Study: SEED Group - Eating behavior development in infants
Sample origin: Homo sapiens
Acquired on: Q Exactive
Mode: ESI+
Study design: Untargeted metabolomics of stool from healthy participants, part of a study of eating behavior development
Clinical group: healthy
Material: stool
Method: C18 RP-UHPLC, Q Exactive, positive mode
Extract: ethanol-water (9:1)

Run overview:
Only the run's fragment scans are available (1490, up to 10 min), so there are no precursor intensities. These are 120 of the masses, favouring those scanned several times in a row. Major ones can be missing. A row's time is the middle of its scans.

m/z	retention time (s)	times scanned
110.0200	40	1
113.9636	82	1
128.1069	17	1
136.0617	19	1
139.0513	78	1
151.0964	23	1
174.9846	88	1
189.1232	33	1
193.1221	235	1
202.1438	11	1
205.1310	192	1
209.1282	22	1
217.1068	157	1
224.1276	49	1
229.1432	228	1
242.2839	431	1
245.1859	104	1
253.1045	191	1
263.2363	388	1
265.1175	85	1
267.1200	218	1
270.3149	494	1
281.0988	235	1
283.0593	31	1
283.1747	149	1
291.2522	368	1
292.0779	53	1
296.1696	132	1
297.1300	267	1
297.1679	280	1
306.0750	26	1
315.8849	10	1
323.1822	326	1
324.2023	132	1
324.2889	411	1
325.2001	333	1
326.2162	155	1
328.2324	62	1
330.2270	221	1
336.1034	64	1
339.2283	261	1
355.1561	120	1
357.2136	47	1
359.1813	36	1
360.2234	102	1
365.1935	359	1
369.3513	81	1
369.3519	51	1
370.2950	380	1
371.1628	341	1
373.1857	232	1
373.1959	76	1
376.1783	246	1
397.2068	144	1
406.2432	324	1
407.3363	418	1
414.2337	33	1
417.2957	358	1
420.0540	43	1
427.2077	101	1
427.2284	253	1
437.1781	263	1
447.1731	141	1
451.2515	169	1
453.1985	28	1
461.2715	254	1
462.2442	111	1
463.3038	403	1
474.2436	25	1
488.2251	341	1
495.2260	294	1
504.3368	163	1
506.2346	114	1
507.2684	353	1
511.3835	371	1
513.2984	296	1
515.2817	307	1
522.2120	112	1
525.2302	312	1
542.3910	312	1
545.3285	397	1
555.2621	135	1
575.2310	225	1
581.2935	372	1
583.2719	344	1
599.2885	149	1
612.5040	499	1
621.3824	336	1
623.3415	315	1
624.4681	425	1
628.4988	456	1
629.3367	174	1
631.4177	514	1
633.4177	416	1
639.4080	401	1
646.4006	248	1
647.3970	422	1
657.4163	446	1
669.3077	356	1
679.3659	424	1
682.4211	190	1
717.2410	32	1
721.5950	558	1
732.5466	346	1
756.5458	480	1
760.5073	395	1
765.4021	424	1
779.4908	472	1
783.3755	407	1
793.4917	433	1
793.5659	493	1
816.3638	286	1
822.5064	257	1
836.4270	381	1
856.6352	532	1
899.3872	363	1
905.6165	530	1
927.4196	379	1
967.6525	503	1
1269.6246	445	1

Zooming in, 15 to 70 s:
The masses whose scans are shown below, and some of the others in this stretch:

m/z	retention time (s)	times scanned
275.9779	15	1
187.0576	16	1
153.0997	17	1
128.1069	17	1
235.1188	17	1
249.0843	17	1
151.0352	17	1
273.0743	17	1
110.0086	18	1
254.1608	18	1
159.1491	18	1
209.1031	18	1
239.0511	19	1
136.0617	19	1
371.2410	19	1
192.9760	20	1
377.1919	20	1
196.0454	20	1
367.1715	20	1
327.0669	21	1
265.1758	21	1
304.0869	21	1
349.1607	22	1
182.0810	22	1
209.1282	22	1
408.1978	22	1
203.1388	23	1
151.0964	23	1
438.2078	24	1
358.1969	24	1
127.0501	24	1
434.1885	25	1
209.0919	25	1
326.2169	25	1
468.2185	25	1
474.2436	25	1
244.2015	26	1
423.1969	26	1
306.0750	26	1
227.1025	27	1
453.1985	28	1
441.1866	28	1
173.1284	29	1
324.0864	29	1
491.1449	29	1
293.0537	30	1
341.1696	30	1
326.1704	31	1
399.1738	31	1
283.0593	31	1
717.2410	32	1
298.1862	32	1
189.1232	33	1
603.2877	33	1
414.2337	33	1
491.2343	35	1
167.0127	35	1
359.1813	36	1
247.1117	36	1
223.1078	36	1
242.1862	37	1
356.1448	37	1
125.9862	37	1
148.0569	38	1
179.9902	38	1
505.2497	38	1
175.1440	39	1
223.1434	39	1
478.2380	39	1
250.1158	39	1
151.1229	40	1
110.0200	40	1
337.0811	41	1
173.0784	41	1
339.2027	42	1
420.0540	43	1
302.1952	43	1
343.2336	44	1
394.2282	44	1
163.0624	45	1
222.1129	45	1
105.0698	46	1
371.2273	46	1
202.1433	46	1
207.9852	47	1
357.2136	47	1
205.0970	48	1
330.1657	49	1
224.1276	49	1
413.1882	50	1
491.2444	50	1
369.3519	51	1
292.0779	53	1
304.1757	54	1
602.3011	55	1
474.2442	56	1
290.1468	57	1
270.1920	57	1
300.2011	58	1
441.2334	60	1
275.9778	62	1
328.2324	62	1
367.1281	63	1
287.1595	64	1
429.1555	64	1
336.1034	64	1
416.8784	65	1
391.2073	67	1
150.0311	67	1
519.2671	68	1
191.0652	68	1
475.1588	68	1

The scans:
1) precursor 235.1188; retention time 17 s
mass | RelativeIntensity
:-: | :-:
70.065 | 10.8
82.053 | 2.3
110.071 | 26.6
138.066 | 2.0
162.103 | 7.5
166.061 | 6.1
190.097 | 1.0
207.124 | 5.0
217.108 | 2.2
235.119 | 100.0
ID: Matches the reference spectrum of Cyclo(his-pro). Formula C11H14N4O2, ion [M+H]+, structure O=C1NC(Cc2cnc[nH]2)C(=O)N2CCCC12.
Fragment ions: 70.065: C4H8N+ loss of C7H7N3O2; 110.071: C5H8N3+ loss of C6H7NO2; 138.066: C6H8N3O+ loss of C5H7NO; 162.103: C9H12N3+ loss of C2H3NO2; 166.061: C7H8N3O2+ loss of C4H7N; 190.097: C10H12N3O+ loss of CH3NO; 207.124: C10H15N4O+ loss of CO; 217.108: C11H13N4O+ loss of H2O; 235.119: C11H15N4O2+ (precursor)

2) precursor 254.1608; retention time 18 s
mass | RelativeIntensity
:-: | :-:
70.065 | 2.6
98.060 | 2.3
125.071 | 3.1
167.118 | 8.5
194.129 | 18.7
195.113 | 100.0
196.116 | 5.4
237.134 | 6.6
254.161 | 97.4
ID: The ion is C11H20N5O2+.
Fragment ions: 167.118: C9H15N2O+ loss of C2H5N3O; 194.129: C10H16N3O+ loss of CH4N2O; 195.113: C10H15N2O2+ loss of CH5N3; 237.134: C11H17N4O2+ loss of NH3; 254.161: C11H20N5O2+ (precursor)

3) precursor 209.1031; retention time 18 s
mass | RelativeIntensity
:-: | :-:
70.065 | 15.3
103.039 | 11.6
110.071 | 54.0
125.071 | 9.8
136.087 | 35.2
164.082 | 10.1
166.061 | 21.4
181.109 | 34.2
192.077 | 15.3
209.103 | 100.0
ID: The ion is C9H13N4O2+. Likely class: Carboxylic acids and derivatives.
Fragment ions: 70.065: C4H8N+ loss of C5H5N3O2; 110.071: C5H8N3+ loss of C4H5NO2; 125.071: C6H9N2O+ loss of C3H4N2O; 136.087: C7H10N3+ loss of C2H3NO2; 164.082: C8H10N3O+ loss of CH3NO; 166.061: C7H8N3O2+ loss of C2H5N; 181.109: C8H13N4O+ loss of CO; 192.077: C9H10N3O2+ loss of NH3; 209.103: C9H13N4O2+ (precursor)

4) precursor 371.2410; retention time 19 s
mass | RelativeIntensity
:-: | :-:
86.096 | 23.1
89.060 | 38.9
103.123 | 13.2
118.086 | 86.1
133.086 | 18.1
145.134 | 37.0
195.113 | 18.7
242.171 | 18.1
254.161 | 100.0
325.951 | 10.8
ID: Low-mass fragments fit 145.134 C7H17N2O+, 118.086 C5H12NO2+, 103.123 C5H15N2+, 89.060 C4H9O2+, 86.096 C5H12N+. No confident formula. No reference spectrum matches.

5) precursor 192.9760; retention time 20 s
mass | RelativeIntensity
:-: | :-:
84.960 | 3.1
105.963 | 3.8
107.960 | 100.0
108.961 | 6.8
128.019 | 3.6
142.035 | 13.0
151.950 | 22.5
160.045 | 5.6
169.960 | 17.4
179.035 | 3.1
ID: Probably not a sample metabolite as such: calcium adduct ion, CaC3H4N3O3Na+.

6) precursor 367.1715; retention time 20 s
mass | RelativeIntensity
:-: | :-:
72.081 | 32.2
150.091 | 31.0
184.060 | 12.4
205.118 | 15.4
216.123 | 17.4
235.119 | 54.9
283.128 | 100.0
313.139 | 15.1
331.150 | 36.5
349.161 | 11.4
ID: C14H27N2O9+; most likely C14H26N2O9 as [M+H]+. No structure assigned.
Fragment ions: 72.081: C4H10N+; 150.091: C9H12NO+; 184.060: C8H10NO4+; 205.118: C8H17N2O4+ loss of C6H10O5; 216.123: C10H18NO4+ loss of C4H9NO5; 283.128: C13H19N2O5+; 313.139: C14H21N2O6+ loss of 3 H2O; 331.150: C14H23N2O7+ loss of 2 H2O; 349.161: C14H25N2O8+ loss of H2O

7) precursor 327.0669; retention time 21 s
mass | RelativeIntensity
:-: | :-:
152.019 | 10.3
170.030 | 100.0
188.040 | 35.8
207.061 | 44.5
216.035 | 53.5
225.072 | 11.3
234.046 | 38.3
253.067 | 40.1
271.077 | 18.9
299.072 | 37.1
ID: Level 4: C9H14N2O11 | [M+H]+.
Fragment ions: 152.019: C3H6NO6+ loss of C6H9NO5; 170.030: C3H8NO7+ loss of C6H7NO4; 188.040: C3H10NO8+ loss of C6H5NO3; 207.061: C6H11N2O6+ loss of C3H4O5; 216.035: C4H10NO9+ loss of C5H5NO2; 225.072: C6H13N2O7+ loss of C3H2O4; 234.046: C4H12NO10+ loss of C5H3NO; 253.067: C7H13N2O8+ loss of C2H2O3; 271.077: C7H15N2O9+ loss of C2O2; 299.072: C8H15N2O10+ loss of CO

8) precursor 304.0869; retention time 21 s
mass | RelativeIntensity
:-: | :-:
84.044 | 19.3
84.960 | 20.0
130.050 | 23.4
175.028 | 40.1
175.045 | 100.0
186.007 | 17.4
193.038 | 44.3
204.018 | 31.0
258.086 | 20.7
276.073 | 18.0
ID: Precursor loses C5H7NO3 to 175.045. Low-mass fragments fit 84.044 C4H6NO+. No confident formula. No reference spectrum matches.

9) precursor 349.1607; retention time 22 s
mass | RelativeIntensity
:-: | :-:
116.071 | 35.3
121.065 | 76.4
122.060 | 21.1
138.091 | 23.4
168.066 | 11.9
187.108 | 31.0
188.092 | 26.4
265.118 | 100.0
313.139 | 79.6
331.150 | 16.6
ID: Comes out with scan 6, and the two masses fit one molecule, C14H26N2O9, as [M+H]+ there and [M+H-H2O]+ here. That would make the ion C14H25N2O8+.
Fragment ions: 116.071: C5H10NO2+; 121.065: C8H9O+; 122.060: C7H8NO+; 138.091: C8H12NO+; 168.066: C8H10NO3+ loss of C6H15NO5; 187.108: C8H15N2O3+ loss of C6H10O5; 188.092: C8H14NO4+ loss of C6H11NO4; 265.118: C13H17N2O4+; 313.139: C14H21N2O6+ loss of 2 H2O; 331.150: C14H23N2O7+ loss of H2O

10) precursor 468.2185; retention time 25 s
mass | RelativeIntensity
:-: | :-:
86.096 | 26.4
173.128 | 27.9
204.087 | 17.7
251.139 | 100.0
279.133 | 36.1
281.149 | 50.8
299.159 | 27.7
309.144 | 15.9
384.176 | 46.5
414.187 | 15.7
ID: C18H34N3O11+; most likely C18H33N3O11 as [M+H]+. No structure assigned.
Fragment ions: 86.096: C5H12N+; 173.128: C8H17N2O2+; 204.087: C8H14NO5+; 251.139: C13H19N2O3+; 299.159: C14H23N2O5+ loss of C4H11NO6; 309.144: C15H21N2O5+; 384.176: C17H26N3O7+; 414.187: C18H28N3O8+ loss of 3 H2O

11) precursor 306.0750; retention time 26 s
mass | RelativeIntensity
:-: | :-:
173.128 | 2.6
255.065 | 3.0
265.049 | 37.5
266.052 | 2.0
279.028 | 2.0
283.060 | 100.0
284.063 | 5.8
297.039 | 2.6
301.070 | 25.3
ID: Best ion formula, uncertain: C18H12NO4+. Another ion of the same compound would help confirm this. Much of the strong signal is not assigned to this ion.

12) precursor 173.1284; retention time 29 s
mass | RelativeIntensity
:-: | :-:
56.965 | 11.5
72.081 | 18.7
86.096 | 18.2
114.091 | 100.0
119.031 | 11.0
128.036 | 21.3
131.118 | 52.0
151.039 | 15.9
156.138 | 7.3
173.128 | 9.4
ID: [M+H]+ of C8H16N2O2, probably N-(4-acetamidobutyl)acetamide, CC(=O)NCCCCNC(C)=O. Likely class: Carboxylic acids and derivatives.
Chance of each structure for C8H16N2O2 [M+H]+: 74% N-(4-acetamidobutyl)acetamide, CC(=O)NCCCCNC(C)=O; 26% other
Fragment ions: 72.081: C4H10N+ loss of C4H7NO2; 86.096: C5H12N+ loss of C3H5NO2; 114.091: C6H12NO+ loss of C2H5NO; 131.118: C6H15N2O+ loss of C2H2O; 173.128: C8H17N2O2+ (precursor)

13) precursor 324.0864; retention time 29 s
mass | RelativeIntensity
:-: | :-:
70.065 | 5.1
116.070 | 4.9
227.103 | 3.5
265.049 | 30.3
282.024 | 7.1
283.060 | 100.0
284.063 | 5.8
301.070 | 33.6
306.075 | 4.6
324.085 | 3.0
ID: Best ion formula, uncertain: C18H14NO5+.
Fragment ions: 265.049: C16H9O4+ loss of C2H5NO; 283.060: C16H11O5+ loss of C2H3N; 306.075: C18H12NO4+ loss of H2O; 324.085: C18H14NO5+ (precursor)

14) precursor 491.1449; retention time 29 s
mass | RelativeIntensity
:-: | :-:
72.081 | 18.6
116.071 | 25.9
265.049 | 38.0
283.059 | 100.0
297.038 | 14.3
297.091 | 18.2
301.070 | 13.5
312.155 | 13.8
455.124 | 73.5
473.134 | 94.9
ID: Best ion formula, uncertain: C26H23N2O8+.
Fragment ions: 72.081: C4H10N+; 116.071: C5H10NO2+; 265.049: C16H9O4+; 283.059: C16H11O5+; 297.038: C16H9O6+ loss of C10H14N2O2; 297.091: C21H13O2+ loss of C5H10N2O6; 301.070: C16H13O6+ loss of C10H10N2O2; 455.124: C26H19N2O6+ loss of 2 H2O; 473.134: C26H21N2O7+ loss of H2O

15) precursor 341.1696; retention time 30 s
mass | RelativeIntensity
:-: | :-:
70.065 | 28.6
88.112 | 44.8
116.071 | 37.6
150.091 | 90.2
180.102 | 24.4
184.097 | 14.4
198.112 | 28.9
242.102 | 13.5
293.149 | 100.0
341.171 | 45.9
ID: Tentatively Miridesap, O=C(O)C1CCCN1C(=O)CCCCC(=O)N1CCCC1C(=O)O (C16H24N2O6, [M+H]+).
Chance of each structure for C16H24N2O6 [M+H]+: 56% Miridesap, O=C(O)C1CCCN1C(=O)CCCCC(=O)N1CCCC1C(=O)O; 4% CCC(C)C(NC(=O)C1OC1C(C)=O)C(=O)N1CCCC1C(=O)O; 40% other
Fragment ions: 70.065: C4H8N+; 88.112: C5H14N+; 116.071: C5H10NO2+; 150.091: C9H12NO+ loss of C7H13NO5; 180.102: C10H14NO2+ loss of C6H11NO4; 184.097: C9H14NO3+ loss of C7H11NO3; 198.112: C10H16NO3+ loss of C6H9NO3; 242.102: C11H16NO5+ loss of C5H9NO; 293.149: C15H21N2O4+ loss of CH4O2; 341.171: C16H25N2O6+ (precursor)

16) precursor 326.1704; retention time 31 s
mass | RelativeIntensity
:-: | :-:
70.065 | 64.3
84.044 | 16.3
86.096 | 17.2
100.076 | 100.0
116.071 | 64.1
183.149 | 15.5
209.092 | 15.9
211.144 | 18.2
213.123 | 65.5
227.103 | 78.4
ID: C15H24N3O5+; most likely C15H23N3O5 as [M+H]+. No structure assigned.
Chance of each structure for C15H23N3O5 [M+H]+: 13% O=C(O)C1CCCN1C(=O)C1CCCN1C(=O)C1CC(O)CN1; 3% NC(CCC(=O)O)C(=O)N1CCCC1C(=O)N1CCCC1C=O (in silico); 84% other
Fragment ions: 70.065: C4H8N+; 84.044: C4H6NO+; 86.096: C5H12N+; 100.076: C5H10NO+; 116.071: C5H10NO2+; 183.149: C10H19N2O+ loss of C5H5NO4; 209.092: C10H13N2O3+ loss of C5H11NO2; 211.144: C11H19N2O2+ loss of C4H5NO3; 213.123: C10H17N2O3+ loss of C5H7NO2; 227.103: C10H15N2O4+ loss of C5H9NO

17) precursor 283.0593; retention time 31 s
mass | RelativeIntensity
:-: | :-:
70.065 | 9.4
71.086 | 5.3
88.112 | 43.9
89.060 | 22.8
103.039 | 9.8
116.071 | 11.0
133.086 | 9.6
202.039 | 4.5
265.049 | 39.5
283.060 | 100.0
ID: Precursor loses H2O to 265.049. Candidate ion formulas, none certain: C8H15N2O7S+ 0.89. If right, neutral C8H14N2O7S, [M+H]+. Assuming C8H15N2O7S+: assigned ions: 265.049 C8H13N2O6S+, 202.039 C4H12NO6S+, 116.071 C5H10NO2+, 103.039 C4H7O3+, 89.060 C4H9O2+, 88.112 C5H14N+, 71.086 C5H11+, 70.065 C4H8N+. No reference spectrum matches.

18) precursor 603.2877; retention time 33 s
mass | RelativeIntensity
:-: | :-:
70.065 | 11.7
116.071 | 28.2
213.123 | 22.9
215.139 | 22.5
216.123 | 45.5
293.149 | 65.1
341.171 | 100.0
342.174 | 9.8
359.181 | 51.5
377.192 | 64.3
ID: Low-mass fragments fit 116.071 C5H10NO2+, 70.065 C4H8N+. No confident formula. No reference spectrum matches.

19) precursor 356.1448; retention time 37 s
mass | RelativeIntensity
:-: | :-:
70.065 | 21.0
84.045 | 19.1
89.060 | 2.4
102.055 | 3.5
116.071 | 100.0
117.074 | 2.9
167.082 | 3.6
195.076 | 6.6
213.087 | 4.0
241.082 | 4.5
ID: C15H22N3O7+; most likely C15H21N3O7 as [M+H]+. No structure assigned.
Chance of each structure: 18% Glu-Glu-Pro, NC(CCC(=O)O)C(=O)NC(CCC(=O)O)C(=O)N1CCCC1C(=O)O as [M+H-H2O]+; 13% O=C(O)CCC(NC(=O)C1CCC(=O)N1)C(=O)N1CCCC1C(=O)O as [M+H]+ (in silico); 69% other
Fragment ions: 70.065: C4H8N+; 84.045: C4H6NO+; 116.071: C5H10NO2+; 195.076: C9H11N2O3+ loss of C6H11NO4; 213.087: C9H13N2O4+ loss of C6H9NO3; 241.082: C10H13N2O5+ loss of C5H9NO2

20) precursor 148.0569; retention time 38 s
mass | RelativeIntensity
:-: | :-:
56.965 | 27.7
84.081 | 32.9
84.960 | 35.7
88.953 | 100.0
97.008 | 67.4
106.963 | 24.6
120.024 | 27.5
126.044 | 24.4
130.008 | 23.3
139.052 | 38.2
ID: No confident formula. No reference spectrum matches.

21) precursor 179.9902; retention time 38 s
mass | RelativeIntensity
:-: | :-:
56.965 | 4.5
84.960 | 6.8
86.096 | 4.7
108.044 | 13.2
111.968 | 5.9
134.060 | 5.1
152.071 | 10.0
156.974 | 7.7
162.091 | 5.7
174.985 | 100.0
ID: Likely inorganic or metal-containing ion. This scan alone may not settle the call.

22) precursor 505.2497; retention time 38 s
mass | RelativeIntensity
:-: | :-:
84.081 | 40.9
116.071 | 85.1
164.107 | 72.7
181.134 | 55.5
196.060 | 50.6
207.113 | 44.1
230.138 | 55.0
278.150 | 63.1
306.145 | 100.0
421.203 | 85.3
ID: Best ion formula, uncertain: C21H37N4O10+.
Fragment ions: 84.081: C5H10N+; 116.071: C5H10NO2+; 164.107: C10H14NO+; 181.134: C10H17N2O+; 196.060: C9H10NO4+; 207.113: C11H15N2O2+; 230.138: C11H20NO4+; 278.150: C14H20N3O3+

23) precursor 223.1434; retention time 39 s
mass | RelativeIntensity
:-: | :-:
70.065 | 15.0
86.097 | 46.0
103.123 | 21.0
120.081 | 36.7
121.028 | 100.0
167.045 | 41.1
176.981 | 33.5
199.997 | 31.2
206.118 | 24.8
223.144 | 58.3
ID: Best ion formula, uncertain: C12H19N2O2+.
Fragment ions: 70.065: C4H8N+ loss of C8H11NO2; 86.097: C5H12N+ loss of C7H7NO2; 103.123: C5H15N2+ loss of C7H4O2; 120.081: C8H10N+ loss of C4H9NO2; 121.028: C7H5O2+ loss of C5H14N2; 206.118: C12H16NO2+ loss of NH3; 223.144: C12H19N2O2+ (precursor)

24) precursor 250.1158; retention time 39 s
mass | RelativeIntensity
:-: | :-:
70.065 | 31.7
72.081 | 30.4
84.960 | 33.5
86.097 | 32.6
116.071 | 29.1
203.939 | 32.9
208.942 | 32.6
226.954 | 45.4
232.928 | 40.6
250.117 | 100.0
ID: Best ion formula, uncertain: C10H17N3NaO3+. Another ion of the same compound would help confirm this.

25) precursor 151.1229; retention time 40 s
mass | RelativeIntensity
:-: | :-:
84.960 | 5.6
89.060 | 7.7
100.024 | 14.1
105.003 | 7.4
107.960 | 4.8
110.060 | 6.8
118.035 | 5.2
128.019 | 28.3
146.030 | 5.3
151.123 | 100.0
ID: Best ion formula, uncertain: C9H15N2+. This scan alone may not settle the call.

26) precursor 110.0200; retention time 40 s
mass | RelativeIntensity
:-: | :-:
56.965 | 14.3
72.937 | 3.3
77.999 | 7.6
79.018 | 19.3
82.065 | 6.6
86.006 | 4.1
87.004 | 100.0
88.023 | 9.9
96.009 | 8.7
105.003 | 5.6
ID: Likely inorganic or metal-containing ion. This scan alone may not settle the call.

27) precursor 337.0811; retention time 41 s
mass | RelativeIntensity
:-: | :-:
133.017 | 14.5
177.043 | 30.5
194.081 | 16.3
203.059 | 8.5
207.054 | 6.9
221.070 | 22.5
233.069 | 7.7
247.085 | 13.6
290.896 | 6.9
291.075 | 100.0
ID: Likely metal adduct ion.

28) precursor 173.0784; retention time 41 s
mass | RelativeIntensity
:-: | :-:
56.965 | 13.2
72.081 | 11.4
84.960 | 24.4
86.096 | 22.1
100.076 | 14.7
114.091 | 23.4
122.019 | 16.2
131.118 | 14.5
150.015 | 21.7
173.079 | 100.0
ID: Low-mass fragments fit 100.076 C5H10NO+. No confident formula. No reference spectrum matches.

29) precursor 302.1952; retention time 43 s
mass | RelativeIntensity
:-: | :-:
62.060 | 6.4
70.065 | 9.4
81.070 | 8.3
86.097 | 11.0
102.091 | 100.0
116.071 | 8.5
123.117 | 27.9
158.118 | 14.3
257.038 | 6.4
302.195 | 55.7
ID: Best ion formula, uncertain: C15H28NO5+.
Chance of each structure for C15H27NO5 [M+H]+: 18% CC1(C)CC(OC(=O)CCC(=O)O)CC(C)(C)N1CCO; 3% CCON1C(C)(C)CC(OC(=O)CCC(=O)O)CC1(C)C; 79% other
Fragment ions: 62.060: C2H8NO+; 70.065: C4H8N+; 81.070: C6H9+; 86.097: C5H12N+; 102.091: C5H12NO+; 116.071: C5H10NO2+ loss of C10H18O3; 123.117: C9H15+ loss of C6H13NO5; 158.118: C8H16NO2+ loss of C7H12O3; 302.195: C15H28NO5+ (precursor)

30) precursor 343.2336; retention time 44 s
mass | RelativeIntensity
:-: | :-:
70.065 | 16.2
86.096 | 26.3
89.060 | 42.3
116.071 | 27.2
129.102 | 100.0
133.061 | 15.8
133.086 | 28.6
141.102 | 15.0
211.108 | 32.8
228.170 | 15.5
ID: C16H31N4O4+; most likely C16H30N4O4 as [M+H]+. No structure assigned.
Chance of each structure for C16H30N4O4 [M+H]+: 14% Lys-Pro-Val, CC(C)C(NC(=O)C1CCCN1C(=O)C(N)CCCCN)C(=O)O; 12% Pro-Lys-Val, CC(C)C(NC(=O)C(CCCCN)NC(=O)C1CCCN1)C(=O)O; 11% Lys-Val-Pro, CC(C)C(NC(=O)C(N)CCCCN)C(=O)N1CCCC1C(=O)O; 63% other
Fragment ions: 70.065: C4H8N+; 86.096: C5H12N+; 116.071: C5H10NO2+; 129.102: C6H13N2O+; 133.061: C4H9N2O3+; 141.102: C7H13N2O+; 211.108: C10H15N2O3+ loss of C6H16N2O; 228.170: C11H22N3O2+ loss of C5H9NO2

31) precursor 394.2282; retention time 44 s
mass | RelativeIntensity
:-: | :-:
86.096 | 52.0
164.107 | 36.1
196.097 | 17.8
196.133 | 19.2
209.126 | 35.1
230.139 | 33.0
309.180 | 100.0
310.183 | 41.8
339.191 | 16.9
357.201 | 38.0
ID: Low-mass fragments fit 164.107 C10H14NO+, 86.096 C5H12N+. No confident formula. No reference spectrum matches.

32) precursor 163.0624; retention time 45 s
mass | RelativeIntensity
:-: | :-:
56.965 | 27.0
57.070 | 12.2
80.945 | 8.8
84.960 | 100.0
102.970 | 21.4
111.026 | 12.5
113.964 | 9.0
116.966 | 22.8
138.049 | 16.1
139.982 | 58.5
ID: Low-mass fragments fit 57.070 C4H9+. No confident formula. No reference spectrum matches.

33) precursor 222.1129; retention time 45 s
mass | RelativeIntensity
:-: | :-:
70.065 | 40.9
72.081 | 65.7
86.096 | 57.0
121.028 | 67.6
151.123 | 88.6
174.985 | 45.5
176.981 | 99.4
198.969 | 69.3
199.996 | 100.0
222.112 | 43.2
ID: The ion is C12H16NO3+. This scan alone may not settle the call.

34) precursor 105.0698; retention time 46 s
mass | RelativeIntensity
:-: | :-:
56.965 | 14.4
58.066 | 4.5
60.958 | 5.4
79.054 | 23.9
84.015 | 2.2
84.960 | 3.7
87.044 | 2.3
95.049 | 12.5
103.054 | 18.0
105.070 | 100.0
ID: The ion is C8H9+.

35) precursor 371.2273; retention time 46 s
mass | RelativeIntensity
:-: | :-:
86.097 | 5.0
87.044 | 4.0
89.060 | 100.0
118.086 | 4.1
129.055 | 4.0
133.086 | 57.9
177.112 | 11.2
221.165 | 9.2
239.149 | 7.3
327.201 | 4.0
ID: [M+H]+ of C16H34O9, probably Octaethylene glycol, OCCOCCOCCOCCOCCOCCOCCOCCO.
Chance of each structure for C16H34O9 [M+H]+: 88% Octaethylene glycol, OCCOCCOCCOCCOCCOCCOCCOCCO; 12% other
Fragment ions: 89.060: C4H9O2+; 177.112: C8H17O4+ loss of C8H18O5; 239.149: C10H23O6+ loss of C6H12O3

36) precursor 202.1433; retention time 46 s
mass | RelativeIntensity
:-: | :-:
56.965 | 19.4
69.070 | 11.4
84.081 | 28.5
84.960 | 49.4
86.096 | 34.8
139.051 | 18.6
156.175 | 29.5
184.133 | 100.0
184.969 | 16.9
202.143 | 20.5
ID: Best ion formula, uncertain: C10H20NO3+.
Fragment ions: 69.070: C5H9+ loss of C5H11NO3; 84.081: C5H10N+ loss of C5H10O3; 86.096: C5H12N+ loss of C5H8O3; 184.133: C10H18NO2+ loss of H2O; 202.143: C10H20NO3+ (precursor)

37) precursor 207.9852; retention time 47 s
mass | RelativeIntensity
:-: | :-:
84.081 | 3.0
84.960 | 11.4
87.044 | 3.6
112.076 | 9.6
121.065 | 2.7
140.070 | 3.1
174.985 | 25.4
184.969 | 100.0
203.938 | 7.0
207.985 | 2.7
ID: Likely inorganic or metal-containing ion.

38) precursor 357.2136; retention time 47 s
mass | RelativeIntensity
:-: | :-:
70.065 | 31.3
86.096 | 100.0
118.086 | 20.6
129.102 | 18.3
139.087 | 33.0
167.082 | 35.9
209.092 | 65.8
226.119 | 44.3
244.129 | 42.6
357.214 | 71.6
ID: C16H29N4O5+; most likely C16H28N4O5 as [M+H]+. No structure assigned.
Fragment ions: 70.065: C4H8N+; 86.096: C5H12N+; 118.086: C5H12NO2+; 129.102: C6H13N2O+; 139.087: C7H11N2O+; 167.082: C8H11N2O2+ loss of C8H18N2O3; 209.092: C10H13N2O3+ loss of C6H16N2O2; 226.119: C10H16N3O3+ loss of C6H13NO2; 244.129: C10H18N3O4+ loss of C6H11NO; 357.214: C16H29N4O5+ (precursor)

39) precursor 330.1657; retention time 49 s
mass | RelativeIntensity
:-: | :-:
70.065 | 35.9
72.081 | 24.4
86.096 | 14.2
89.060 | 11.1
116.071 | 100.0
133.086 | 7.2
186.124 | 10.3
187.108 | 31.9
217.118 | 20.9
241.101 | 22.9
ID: Tentatively Asp-Val-Pro, CC(C)C(NC(=O)C(N)CC(=O)O)C(=O)N1CCCC1C(=O)O or a related isomer (C14H23N3O6, [M+H]+).
Fragment ions: 70.065: C4H8N+; 72.081: C4H10N+; 86.096: C5H12N+; 89.060: C4H9O2+; 116.071: C5H10NO2+; 186.124: C8H16N3O2+ loss of C6H8O4; 187.108: C8H15N2O3+ loss of C6H9NO3; 217.118: C9H17N2O4+ loss of C5H7NO2

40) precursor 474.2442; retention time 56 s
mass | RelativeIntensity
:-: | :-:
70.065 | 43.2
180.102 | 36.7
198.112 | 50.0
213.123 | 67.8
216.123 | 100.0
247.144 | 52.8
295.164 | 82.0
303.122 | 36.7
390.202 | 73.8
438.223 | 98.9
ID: C21H36N3O9+; most likely C21H35N3O9 as [M+H]+. No structure assigned.
Chance of each structure for C21H35N3O9 [M+H]+: 21% CC(C)C(NCC(=O)C(O)C(O)C(O)CO)C(=O)N1CCCC1C(=O)N1CCCC1C(=O)O (in silico); 79% other
Fragment ions: 70.065: C4H8N+; 180.102: C10H14NO2+; 198.112: C10H16NO3+; 213.123: C10H17N2O3+; 216.123: C10H18NO4+; 247.144: C14H19N2O2+; 295.164: C15H23N2O4+ loss of C6H13NO5; 390.202: C20H28N3O5+; 438.223: C21H32N3O7+ loss of 2 H2O

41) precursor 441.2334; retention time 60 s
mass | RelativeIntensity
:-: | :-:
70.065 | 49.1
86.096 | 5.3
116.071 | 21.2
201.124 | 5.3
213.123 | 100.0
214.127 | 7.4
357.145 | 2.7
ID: C20H33N4O7+; most likely C20H32N4O7 as [M+H]+. No structure assigned. Likely class: Polypeptides.
Chance of each structure for C20H32N4O7 [M+H]+: 4% CCC(C)C(NC(=O)C(N)CC(=O)O)C(=O)N1CCCC1C(=O)N1CCCC1C(=O)O (in silico); 3% CC(C)CC(N)C(=O)NC(CC(=O)O)C(=O)N1CCCC1C(=O)N1CCCC1C(=O)O (in silico); 3% CC(C)CC(NC(=O)C(N)CC(=O)O)C(=O)N1CCCC1C(=O)N1CCCC1C(=O)O (in silico); 90% other
Fragment ions: 70.065: C4H8N+; 86.096: C5H12N+; 116.071: C5H10NO2+; 201.124: C9H17N2O3+; 213.123: C10H17N2O3+

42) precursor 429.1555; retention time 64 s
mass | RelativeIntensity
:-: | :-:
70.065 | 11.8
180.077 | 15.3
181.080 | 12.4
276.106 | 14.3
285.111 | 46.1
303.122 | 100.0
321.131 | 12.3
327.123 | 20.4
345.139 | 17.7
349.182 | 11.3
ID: Low-mass fragments fit 70.065 C4H8N+. No confident formula. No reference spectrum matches.

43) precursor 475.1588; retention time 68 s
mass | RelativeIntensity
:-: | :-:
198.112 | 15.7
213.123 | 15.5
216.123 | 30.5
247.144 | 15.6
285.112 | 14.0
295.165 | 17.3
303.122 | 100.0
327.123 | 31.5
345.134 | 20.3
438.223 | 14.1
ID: Candidate ion formulas, none certain: C23H24N4NaO6+ 0.09. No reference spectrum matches.

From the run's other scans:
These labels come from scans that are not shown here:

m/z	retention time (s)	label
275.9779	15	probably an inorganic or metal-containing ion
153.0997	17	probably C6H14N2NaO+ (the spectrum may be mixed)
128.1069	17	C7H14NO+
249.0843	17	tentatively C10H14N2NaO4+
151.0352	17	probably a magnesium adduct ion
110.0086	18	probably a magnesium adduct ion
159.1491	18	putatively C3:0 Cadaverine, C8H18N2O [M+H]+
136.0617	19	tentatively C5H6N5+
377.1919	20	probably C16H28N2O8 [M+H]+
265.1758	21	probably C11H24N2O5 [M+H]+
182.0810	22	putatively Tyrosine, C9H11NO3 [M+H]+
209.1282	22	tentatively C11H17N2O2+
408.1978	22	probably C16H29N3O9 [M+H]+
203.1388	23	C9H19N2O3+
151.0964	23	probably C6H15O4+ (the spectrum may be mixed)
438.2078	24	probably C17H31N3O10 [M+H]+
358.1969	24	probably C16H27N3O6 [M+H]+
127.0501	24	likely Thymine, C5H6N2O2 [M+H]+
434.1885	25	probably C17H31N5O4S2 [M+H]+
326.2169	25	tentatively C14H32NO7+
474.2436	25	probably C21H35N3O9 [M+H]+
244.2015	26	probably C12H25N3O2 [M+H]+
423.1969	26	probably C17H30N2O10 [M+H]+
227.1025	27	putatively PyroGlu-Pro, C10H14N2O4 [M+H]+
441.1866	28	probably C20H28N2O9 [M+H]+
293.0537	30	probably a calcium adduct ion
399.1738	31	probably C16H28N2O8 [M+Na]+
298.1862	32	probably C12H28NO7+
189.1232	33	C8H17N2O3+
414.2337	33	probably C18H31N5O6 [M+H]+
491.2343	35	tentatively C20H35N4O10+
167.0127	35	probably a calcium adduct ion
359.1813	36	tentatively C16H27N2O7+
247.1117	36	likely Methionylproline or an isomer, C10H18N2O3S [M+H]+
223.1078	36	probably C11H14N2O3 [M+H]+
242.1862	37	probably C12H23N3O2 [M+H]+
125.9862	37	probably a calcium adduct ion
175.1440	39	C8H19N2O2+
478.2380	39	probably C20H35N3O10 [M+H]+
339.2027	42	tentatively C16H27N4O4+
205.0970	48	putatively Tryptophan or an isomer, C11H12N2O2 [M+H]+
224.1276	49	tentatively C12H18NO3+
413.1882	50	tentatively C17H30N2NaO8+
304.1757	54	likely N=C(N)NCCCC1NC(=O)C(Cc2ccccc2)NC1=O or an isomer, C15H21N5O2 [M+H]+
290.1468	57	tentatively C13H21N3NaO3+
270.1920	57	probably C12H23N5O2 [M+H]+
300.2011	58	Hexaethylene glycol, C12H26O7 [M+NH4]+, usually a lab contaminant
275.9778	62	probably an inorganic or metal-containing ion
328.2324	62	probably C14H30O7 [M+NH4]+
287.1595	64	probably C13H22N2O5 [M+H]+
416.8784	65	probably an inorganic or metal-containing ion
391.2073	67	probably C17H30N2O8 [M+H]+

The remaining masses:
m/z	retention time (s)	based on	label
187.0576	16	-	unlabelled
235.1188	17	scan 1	putatively Cyclo(his-pro), C11H14N4O2 [M+H]+
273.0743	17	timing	probably [M+K]+ of the molecule that gives 235.1188 (putatively Cyclo(his-pro))
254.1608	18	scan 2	C11H20N5O2+
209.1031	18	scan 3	C9H13N4O2+
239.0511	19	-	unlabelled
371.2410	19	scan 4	unlabelled
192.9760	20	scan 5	probably a calcium adduct ion
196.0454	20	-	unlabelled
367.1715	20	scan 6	probably C14H26N2O9 [M+H]+
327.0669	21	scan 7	probably C9H14N2O11 [M+H]+
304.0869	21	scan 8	unlabelled
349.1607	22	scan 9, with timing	probably [M+H-H2O]+ of the molecule that gives 367.1715 (C14H26N2O9)
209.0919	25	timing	probably [M+H-H2O]+ of the molecule that gives 227.1025 (putatively PyroGlu-Pro)
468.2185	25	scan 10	probably C18H33N3O11 [M+H]+
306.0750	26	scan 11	tentatively C18H12NO4+ (the spectrum may be mixed)
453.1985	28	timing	probably [2M+H]+ of the molecule that gives 227.1025 (putatively PyroGlu-Pro)
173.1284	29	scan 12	likely N-(4-acetamidobutyl)acetamide, C8H16N2O2 [M+H]+
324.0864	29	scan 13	tentatively C18H14NO5+
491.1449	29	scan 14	tentatively C26H23N2O8+
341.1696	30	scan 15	tentatively Miridesap, C16H24N2O6 [M+H]+
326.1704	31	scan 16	probably C15H23N3O5 [M+H]+
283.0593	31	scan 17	unlabelled
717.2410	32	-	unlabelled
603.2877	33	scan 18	unlabelled
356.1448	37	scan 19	probably C15H21N3O7 [M+H]+
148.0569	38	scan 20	unlabelled
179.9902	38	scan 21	probably an inorganic or metal-containing ion
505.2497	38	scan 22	tentatively C21H37N4O10+
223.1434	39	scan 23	tentatively C12H19N2O2+
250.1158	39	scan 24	tentatively C10H17N3NaO3+
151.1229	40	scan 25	tentatively C9H15N2+
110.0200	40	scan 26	probably an inorganic or metal-containing ion
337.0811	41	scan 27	probably a metal adduct ion
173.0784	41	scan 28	unlabelled
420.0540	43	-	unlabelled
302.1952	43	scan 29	tentatively C15H28NO5+
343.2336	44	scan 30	probably C16H30N4O4 [M+H]+
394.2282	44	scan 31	unlabelled
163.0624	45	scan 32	unlabelled
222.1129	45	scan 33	probably C12H16NO3+
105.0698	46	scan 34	probably C8H9+
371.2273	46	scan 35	likely Octaethylene glycol, C16H34O9 [M+H]+, usually a lab contaminant
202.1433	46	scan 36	tentatively C10H20NO3+
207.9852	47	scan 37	probably an inorganic or metal-containing ion
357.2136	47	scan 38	probably C16H28N4O5 [M+H]+
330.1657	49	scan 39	tentatively Asp-Val-Pro or an isomer, C14H23N3O6 [M+H]+
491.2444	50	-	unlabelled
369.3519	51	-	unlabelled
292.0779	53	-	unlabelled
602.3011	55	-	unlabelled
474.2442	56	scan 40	probably C21H35N3O9 [M+H]+
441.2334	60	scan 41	probably C20H32N4O7 [M+H]+
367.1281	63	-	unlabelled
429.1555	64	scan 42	unlabelled
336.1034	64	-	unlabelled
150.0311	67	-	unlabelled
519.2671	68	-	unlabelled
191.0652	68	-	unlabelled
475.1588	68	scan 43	unlabelled

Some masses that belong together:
- At 17 s, 2 masses probably come from one molecule, putatively Cyclo(his-pro) (C11H14N4O2): 235.1188 [M+H]+ and 273.0743 [M+K]+.
- At 20 s, 2 masses probably come from one molecule, C14H26N2O9: 367.1715 [M+H]+ and 349.1607 [M+H-H2O]+.
- At 27 s, 3 masses probably come from one molecule, putatively PyroGlu-Pro (C10H14N2O4): 227.1025 [M+H]+, 209.0919 [M+H-H2O]+ and 453.1985 [2M+H]+.